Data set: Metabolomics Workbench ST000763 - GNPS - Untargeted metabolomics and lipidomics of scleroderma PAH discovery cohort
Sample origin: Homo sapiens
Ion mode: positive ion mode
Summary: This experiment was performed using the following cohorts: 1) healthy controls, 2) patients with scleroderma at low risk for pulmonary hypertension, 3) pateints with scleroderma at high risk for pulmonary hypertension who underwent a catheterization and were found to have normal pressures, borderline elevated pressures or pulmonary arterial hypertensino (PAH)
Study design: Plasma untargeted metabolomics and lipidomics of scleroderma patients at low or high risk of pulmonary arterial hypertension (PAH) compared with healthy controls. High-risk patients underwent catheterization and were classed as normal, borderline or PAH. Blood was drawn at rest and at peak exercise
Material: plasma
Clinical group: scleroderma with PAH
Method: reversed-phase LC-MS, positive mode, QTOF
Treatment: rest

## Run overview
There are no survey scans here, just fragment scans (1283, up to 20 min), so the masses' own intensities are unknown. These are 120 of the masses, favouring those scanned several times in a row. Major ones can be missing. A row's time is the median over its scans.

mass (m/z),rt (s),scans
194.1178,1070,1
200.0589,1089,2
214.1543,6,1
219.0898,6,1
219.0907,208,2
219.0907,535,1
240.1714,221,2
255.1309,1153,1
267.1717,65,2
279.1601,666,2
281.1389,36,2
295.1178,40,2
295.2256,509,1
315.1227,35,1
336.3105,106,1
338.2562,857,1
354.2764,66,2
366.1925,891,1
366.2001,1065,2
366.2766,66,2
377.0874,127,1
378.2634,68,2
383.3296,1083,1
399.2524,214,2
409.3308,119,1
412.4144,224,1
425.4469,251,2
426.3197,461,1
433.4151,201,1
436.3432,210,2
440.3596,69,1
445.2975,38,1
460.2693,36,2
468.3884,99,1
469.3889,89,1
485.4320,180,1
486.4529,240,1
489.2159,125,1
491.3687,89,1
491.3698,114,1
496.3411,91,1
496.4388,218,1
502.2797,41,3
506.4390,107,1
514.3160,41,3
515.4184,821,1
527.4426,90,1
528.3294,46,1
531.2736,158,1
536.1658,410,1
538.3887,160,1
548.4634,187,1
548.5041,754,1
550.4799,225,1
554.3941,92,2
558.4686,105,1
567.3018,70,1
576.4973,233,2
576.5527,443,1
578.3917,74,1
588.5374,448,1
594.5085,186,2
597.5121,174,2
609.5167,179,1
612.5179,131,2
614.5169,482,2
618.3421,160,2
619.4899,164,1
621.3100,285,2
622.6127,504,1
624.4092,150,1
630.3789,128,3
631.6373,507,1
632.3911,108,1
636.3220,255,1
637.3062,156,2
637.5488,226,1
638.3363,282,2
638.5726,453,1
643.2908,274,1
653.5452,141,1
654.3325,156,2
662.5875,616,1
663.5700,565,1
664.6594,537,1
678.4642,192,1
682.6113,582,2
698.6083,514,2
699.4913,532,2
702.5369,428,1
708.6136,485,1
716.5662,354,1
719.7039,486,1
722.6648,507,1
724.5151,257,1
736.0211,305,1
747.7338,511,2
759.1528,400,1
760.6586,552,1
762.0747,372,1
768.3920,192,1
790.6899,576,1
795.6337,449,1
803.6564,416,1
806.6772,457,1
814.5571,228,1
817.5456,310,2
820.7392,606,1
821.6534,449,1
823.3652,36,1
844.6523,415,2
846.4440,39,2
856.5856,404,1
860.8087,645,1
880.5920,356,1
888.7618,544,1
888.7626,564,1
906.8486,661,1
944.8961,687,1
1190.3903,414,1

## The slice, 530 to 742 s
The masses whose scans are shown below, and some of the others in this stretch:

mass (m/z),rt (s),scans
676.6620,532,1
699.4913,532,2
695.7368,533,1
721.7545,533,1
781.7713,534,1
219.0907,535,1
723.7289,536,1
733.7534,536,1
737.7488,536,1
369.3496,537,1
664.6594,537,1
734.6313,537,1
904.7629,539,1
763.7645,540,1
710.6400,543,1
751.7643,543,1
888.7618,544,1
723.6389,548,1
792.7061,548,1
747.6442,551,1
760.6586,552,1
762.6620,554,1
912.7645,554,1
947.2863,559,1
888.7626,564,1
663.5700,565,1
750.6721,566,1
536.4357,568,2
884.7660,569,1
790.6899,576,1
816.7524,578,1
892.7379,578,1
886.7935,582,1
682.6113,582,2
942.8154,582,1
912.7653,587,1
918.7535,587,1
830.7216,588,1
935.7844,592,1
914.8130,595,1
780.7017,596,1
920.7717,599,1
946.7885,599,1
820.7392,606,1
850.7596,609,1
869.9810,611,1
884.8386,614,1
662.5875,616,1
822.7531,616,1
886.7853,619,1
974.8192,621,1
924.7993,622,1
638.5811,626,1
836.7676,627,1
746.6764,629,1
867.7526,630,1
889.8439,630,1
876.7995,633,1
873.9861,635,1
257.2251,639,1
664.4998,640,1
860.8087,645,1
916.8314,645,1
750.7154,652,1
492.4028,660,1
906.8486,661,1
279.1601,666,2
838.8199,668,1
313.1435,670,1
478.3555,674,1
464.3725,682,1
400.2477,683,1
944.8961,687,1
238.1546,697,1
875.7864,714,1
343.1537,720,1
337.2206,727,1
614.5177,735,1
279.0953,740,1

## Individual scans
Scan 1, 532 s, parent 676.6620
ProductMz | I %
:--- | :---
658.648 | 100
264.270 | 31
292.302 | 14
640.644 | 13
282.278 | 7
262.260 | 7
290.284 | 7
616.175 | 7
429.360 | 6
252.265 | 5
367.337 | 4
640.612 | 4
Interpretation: Fragments are those of a ceramide. Mass fits Cer 44:2;O2, C44H85NO3, as [M+H]+.
Annotated peaks: 658.648 C44H84NO2+ loss of H2O | 640.644 C44H82NO+ loss of 2 H2O | 367.337 C27H43+ | 292.302 C20H38N+ | 290.284 C20H36N+ | 282.278 C18H36NO+ | 264.270 C18H34N+

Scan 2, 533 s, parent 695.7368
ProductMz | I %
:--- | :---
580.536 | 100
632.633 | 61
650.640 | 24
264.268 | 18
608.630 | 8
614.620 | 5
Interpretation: Reads as inorganic or metal-containing ion. Estimated probability 0.80.

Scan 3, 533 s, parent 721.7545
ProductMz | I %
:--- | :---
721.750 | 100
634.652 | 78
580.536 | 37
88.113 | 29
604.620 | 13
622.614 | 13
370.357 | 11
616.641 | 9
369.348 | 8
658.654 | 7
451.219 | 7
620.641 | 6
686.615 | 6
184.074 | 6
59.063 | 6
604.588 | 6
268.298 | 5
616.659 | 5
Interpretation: Fragments with one fitting formula: 88.113 C5H14N+.

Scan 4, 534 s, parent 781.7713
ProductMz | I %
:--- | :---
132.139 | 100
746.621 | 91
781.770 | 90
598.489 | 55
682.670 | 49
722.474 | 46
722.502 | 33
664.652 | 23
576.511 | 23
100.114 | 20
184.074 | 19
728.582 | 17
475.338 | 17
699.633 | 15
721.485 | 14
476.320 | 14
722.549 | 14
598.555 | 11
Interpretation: Fragments with one fitting formula: 132.139 C7H18NO+.

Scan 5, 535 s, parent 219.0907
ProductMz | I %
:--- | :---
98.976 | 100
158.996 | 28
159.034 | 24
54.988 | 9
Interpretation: Reads as metal adduct ion. Estimated probability 0.71.

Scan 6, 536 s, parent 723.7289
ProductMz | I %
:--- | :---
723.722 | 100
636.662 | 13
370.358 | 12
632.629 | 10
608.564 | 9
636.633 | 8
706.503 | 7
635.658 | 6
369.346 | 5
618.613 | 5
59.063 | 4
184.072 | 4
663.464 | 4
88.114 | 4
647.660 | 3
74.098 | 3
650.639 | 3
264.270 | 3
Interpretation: Fragments with one fitting formula: 74.098 C4H12N+.

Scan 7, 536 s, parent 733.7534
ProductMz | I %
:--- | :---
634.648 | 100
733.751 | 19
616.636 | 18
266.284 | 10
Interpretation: Ranked ion formulas (unconfirmed): C48H97N2O2+ 0.29.

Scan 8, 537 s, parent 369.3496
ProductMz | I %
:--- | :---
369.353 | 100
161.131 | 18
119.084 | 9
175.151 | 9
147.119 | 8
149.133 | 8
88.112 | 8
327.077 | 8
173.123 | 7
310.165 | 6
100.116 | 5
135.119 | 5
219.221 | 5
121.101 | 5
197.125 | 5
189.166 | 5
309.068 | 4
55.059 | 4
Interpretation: Fragments with one fitting formula: 149.133 C11H17+, 121.101 C9H13+, 88.112 C5H14N+.

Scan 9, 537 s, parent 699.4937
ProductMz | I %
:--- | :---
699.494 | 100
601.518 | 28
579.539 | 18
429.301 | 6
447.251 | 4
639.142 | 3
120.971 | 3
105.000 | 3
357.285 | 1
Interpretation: Ion C37H73NaO8P+, likely [M+Na]+ of C37H73O8P; structure open. Estimated probability 0.81. Likely class: Glycerophospholipids. This scan alone may not settle the call.
Annotated peaks: 699.494 C37H73NaO8P+ precursor | 601.518 C37H70NaO4+ loss of H3PO4 | 429.301 C20H46O7P+

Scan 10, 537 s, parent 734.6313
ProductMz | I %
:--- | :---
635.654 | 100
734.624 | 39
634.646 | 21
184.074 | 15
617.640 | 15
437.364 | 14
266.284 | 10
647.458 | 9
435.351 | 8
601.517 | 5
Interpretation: The ion is C45H84NO6+.

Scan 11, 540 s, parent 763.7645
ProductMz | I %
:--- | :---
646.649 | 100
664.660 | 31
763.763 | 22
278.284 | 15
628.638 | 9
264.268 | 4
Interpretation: Ion C49H99N2O3+, likely [M+NH4]+ of C49H95NO3; structure open. Estimated probability 0.75.
Annotated peaks: 763.763 C49H99N2O3+ precursor | 664.660 C43H86NO3+ loss of C6H13N | 646.649 C43H84NO2+ loss of C6H15NO | 278.284 C19H36N+ | 264.268 C18H34N+

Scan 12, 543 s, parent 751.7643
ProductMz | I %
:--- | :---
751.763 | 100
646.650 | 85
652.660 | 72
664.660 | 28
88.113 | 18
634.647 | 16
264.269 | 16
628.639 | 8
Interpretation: Ranked ion formulas (unconfirmed): C48H99N2O3+ 0.09. Fragments with one fitting formula: 88.113 C5H14N+.

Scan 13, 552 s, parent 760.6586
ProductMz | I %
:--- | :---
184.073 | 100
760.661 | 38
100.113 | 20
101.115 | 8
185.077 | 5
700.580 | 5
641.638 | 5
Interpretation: Best ion formula, uncertain: C44H91NO6P+. Estimated probability 0.60.
Annotated peaks: 760.661 C44H91NO6P+ precursor | 184.073 C5H15NO4P+ | 100.113 C6H14N+

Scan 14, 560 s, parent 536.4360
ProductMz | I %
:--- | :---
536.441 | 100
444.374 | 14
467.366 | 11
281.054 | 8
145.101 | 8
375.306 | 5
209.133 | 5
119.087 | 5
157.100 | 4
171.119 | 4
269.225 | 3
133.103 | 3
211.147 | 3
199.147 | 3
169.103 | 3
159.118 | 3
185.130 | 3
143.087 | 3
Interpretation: Fragments with one fitting formula: 159.118 C12H15+, 145.101 C11H13+, 133.103 C10H13+, 119.087 C9H11+.

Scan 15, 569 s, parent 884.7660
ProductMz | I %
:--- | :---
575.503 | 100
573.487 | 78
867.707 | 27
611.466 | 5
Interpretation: Ion C56H102NO6+, likely [M+NH4]+ of C56H98O6; structure open. Estimated probability 0.99. Likely class: Glycerolipids.
Annotated peaks: 575.503 C37H67O4+ | 573.487 C37H65O4+

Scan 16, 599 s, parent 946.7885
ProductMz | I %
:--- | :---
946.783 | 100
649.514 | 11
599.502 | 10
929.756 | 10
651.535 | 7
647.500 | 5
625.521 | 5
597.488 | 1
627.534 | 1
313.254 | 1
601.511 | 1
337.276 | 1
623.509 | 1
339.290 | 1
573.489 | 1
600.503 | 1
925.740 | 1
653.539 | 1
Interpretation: [M+NH4]+ of TG 58:9, C61H100O6 (rule-based lipid annotation). Sum composition; the individual chains are not resolved.
Annotated peaks: 946.783 C61H104NO6+ precursor | 929.756 C61H101O6+ loss of NH3 | 651.535 C43H71O4+ | 647.500 C43H67O4+ | 627.534 C41H71O4+ | 625.521 C41H69O4+ | 623.509 C41H67O4+ | 601.511 C38H67NO4+• | 599.502 C39H67O4+ | 597.488 C39H65O4+ | 573.489 C37H65O4+ | 339.290 C21H39O3+ | 337.276 C21H37O3+ | 313.254 C22H33O+

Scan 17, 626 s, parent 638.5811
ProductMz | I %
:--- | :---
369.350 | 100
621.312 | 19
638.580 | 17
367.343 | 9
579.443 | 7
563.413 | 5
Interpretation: Tentatively the lipid CE 16:2 (C43H72O2, [M+NH4]+). This scan alone may not settle the call. Estimated probability 0.57.
Annotated peaks: 369.350 C27H45+

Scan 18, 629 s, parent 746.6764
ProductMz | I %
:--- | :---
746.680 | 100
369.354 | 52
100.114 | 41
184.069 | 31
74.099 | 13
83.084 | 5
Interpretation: The ion is best explained as C51H88NO2+.
Annotated peaks: 746.680 C51H88NO2+ precursor | 369.354 C27H45+

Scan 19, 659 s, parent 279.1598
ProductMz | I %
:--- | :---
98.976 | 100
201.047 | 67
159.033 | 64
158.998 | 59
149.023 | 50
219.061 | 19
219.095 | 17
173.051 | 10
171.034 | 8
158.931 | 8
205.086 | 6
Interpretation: Likely calcium adduct ion: CaC10H27N2O4+. Estimated probability 0.73.

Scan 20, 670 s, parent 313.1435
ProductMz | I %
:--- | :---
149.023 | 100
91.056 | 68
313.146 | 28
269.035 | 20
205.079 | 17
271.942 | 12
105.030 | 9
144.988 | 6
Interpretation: [M+H]+ of C19H20O4; a weak lead is Benzyl butyl phthalate, CCCCOC(=O)c1ccccc1C(=O)OCc1ccccc1 or something close to it. This spectrum alone may not be enough to confirm it. Estimated probability 0.56.
Annotated peaks: 313.146 C19H21O4+ precursor | 149.023 C8H5O3+ loss of C11H16O | 91.056 C7H7+

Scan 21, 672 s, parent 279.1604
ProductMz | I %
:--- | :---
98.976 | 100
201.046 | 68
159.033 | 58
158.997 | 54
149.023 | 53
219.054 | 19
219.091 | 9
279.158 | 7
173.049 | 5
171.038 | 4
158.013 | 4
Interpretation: Likely calcium adduct ion: CaC10H27N2O4+. Estimated probability 0.73.

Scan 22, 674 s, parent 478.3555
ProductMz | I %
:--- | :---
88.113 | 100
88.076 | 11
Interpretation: Ranked ion formulas (unconfirmed): C25H52NO5S+ 0.21. Fragments with one fitting formula: 88.113 C5H14N+, 88.076 C4H10NO+.

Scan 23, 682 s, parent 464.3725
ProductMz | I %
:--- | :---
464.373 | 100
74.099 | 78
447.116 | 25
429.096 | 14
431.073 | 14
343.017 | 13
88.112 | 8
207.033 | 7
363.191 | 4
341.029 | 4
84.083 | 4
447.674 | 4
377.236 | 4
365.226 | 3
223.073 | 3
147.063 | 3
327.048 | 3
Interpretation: Best ion formula, uncertain: C28H50NO4+. This scan alone may not settle the call.

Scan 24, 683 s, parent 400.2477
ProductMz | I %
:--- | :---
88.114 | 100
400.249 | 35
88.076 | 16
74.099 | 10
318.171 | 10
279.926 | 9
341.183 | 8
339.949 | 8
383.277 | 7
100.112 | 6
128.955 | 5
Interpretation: Fragments with one fitting formula: 100.112 C6H14N+, 88.076 C4H10NO+.

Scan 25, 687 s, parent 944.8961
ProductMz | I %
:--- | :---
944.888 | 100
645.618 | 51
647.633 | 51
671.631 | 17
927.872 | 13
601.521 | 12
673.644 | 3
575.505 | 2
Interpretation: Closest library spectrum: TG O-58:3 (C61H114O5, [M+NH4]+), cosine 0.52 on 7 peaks; too weak to name it. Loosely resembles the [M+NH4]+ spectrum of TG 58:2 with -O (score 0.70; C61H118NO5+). Neutral losses: NH3 to 927.872.

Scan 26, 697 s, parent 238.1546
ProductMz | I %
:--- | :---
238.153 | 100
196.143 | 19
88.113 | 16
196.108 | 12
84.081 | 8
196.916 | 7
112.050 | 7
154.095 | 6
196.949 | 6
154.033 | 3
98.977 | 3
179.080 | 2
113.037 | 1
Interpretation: Neutral losses: C3H6 to 196.108. Fragments with one fitting formula: 112.050 C4H6N3O+, 88.113 C5H14N+, 84.081 C5H10N+. Possible markers: 84.081 (lysine or pipecolate immonium).

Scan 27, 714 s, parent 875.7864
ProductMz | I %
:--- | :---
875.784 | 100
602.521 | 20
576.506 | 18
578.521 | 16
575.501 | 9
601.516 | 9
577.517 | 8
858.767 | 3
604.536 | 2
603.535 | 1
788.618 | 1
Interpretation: The ion is C55H104NO6+. What was isolated is the M+1 isotope of that ion.

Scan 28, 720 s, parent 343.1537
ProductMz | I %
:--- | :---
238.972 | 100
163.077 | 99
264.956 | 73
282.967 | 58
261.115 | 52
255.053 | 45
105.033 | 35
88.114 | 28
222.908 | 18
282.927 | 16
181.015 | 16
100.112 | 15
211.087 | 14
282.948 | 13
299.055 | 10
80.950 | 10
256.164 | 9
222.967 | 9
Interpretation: Best ion formula, uncertain: C20H23O5+.

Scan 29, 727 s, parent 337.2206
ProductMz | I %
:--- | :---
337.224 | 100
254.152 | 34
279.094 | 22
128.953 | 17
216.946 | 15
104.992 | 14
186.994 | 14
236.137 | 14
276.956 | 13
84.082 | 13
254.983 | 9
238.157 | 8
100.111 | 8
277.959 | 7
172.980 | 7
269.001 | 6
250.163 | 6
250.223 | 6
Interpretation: Fragments with one fitting formula: 100.111 C6H14N+.

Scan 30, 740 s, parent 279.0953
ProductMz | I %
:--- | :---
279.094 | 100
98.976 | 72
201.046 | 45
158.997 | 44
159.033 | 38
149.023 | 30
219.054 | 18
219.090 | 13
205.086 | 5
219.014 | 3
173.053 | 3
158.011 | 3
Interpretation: The ion is C18H16OP+. Much of the strong signal is not assigned to this ion.

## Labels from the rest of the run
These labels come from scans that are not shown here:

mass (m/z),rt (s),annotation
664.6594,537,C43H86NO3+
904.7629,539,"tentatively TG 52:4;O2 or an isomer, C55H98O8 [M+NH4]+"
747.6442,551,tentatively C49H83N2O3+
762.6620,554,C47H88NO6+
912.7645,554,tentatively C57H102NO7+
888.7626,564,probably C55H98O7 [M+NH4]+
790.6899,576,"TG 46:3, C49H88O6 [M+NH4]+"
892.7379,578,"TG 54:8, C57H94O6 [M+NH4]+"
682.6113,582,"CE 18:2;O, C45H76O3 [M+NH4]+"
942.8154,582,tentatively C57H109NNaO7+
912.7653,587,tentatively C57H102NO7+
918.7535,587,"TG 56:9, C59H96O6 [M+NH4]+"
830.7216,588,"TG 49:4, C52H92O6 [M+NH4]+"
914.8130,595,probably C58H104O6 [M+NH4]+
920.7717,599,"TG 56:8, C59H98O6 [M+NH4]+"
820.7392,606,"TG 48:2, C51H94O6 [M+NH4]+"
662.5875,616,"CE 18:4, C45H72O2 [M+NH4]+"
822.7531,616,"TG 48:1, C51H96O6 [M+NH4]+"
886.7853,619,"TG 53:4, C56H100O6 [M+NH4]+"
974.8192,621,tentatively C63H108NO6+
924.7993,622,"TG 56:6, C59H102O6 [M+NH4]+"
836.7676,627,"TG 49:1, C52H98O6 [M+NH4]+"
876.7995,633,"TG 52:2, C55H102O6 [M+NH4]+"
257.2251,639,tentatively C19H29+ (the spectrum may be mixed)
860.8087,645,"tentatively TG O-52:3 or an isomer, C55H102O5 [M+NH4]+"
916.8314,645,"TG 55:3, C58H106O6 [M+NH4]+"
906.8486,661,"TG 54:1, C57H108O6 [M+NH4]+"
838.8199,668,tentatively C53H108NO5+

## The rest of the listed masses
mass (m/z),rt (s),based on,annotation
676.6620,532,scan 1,"Cer 44:2;O2, C44H85NO3 [M+H]+"
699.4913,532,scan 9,probably C37H73O8P [M+Na]+
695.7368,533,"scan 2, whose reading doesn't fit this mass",no label
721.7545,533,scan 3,no label
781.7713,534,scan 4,no label
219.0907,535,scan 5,probably a metal adduct ion
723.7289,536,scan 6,no label
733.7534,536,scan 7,no label
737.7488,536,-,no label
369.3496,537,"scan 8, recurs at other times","no label (perhaps background, or a peak's tail)"
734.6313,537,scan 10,probably C45H84NO6+
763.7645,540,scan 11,probably C49H95NO3 [M+NH4]+
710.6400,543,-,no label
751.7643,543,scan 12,no label
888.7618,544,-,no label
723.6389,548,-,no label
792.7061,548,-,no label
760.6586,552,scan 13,tentatively C44H91NO6P+
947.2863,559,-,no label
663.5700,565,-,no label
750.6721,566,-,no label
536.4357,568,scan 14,no label
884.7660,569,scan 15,probably C56H98O6 [M+NH4]+
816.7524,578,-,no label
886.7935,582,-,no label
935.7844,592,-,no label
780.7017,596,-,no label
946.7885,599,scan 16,"TG 58:9, C61H100O6 [M+NH4]+"
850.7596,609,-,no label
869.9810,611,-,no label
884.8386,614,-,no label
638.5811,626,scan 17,"tentatively CE 16:2, C43H72O2 [M+NH4]+"
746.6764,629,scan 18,C51H88NO2+
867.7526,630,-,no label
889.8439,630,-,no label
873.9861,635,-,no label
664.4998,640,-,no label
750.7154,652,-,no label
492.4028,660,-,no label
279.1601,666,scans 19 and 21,probably a calcium adduct ion
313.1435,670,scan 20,"tentatively Benzyl butyl phthalate or an isomer, C19H20O4 [M+H]+, usually a lab contaminant"
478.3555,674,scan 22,no label
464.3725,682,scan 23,tentatively C28H50NO4+
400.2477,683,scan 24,no label
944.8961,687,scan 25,no label
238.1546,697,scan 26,no label
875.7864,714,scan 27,perhaps an isotope peak of C55H104NO6+
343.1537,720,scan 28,tentatively C20H23O5+
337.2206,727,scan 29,no label
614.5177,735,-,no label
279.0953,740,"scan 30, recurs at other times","probably C18H16OP+ (the spectrum may be mixed) (perhaps background, or a peak's tail)"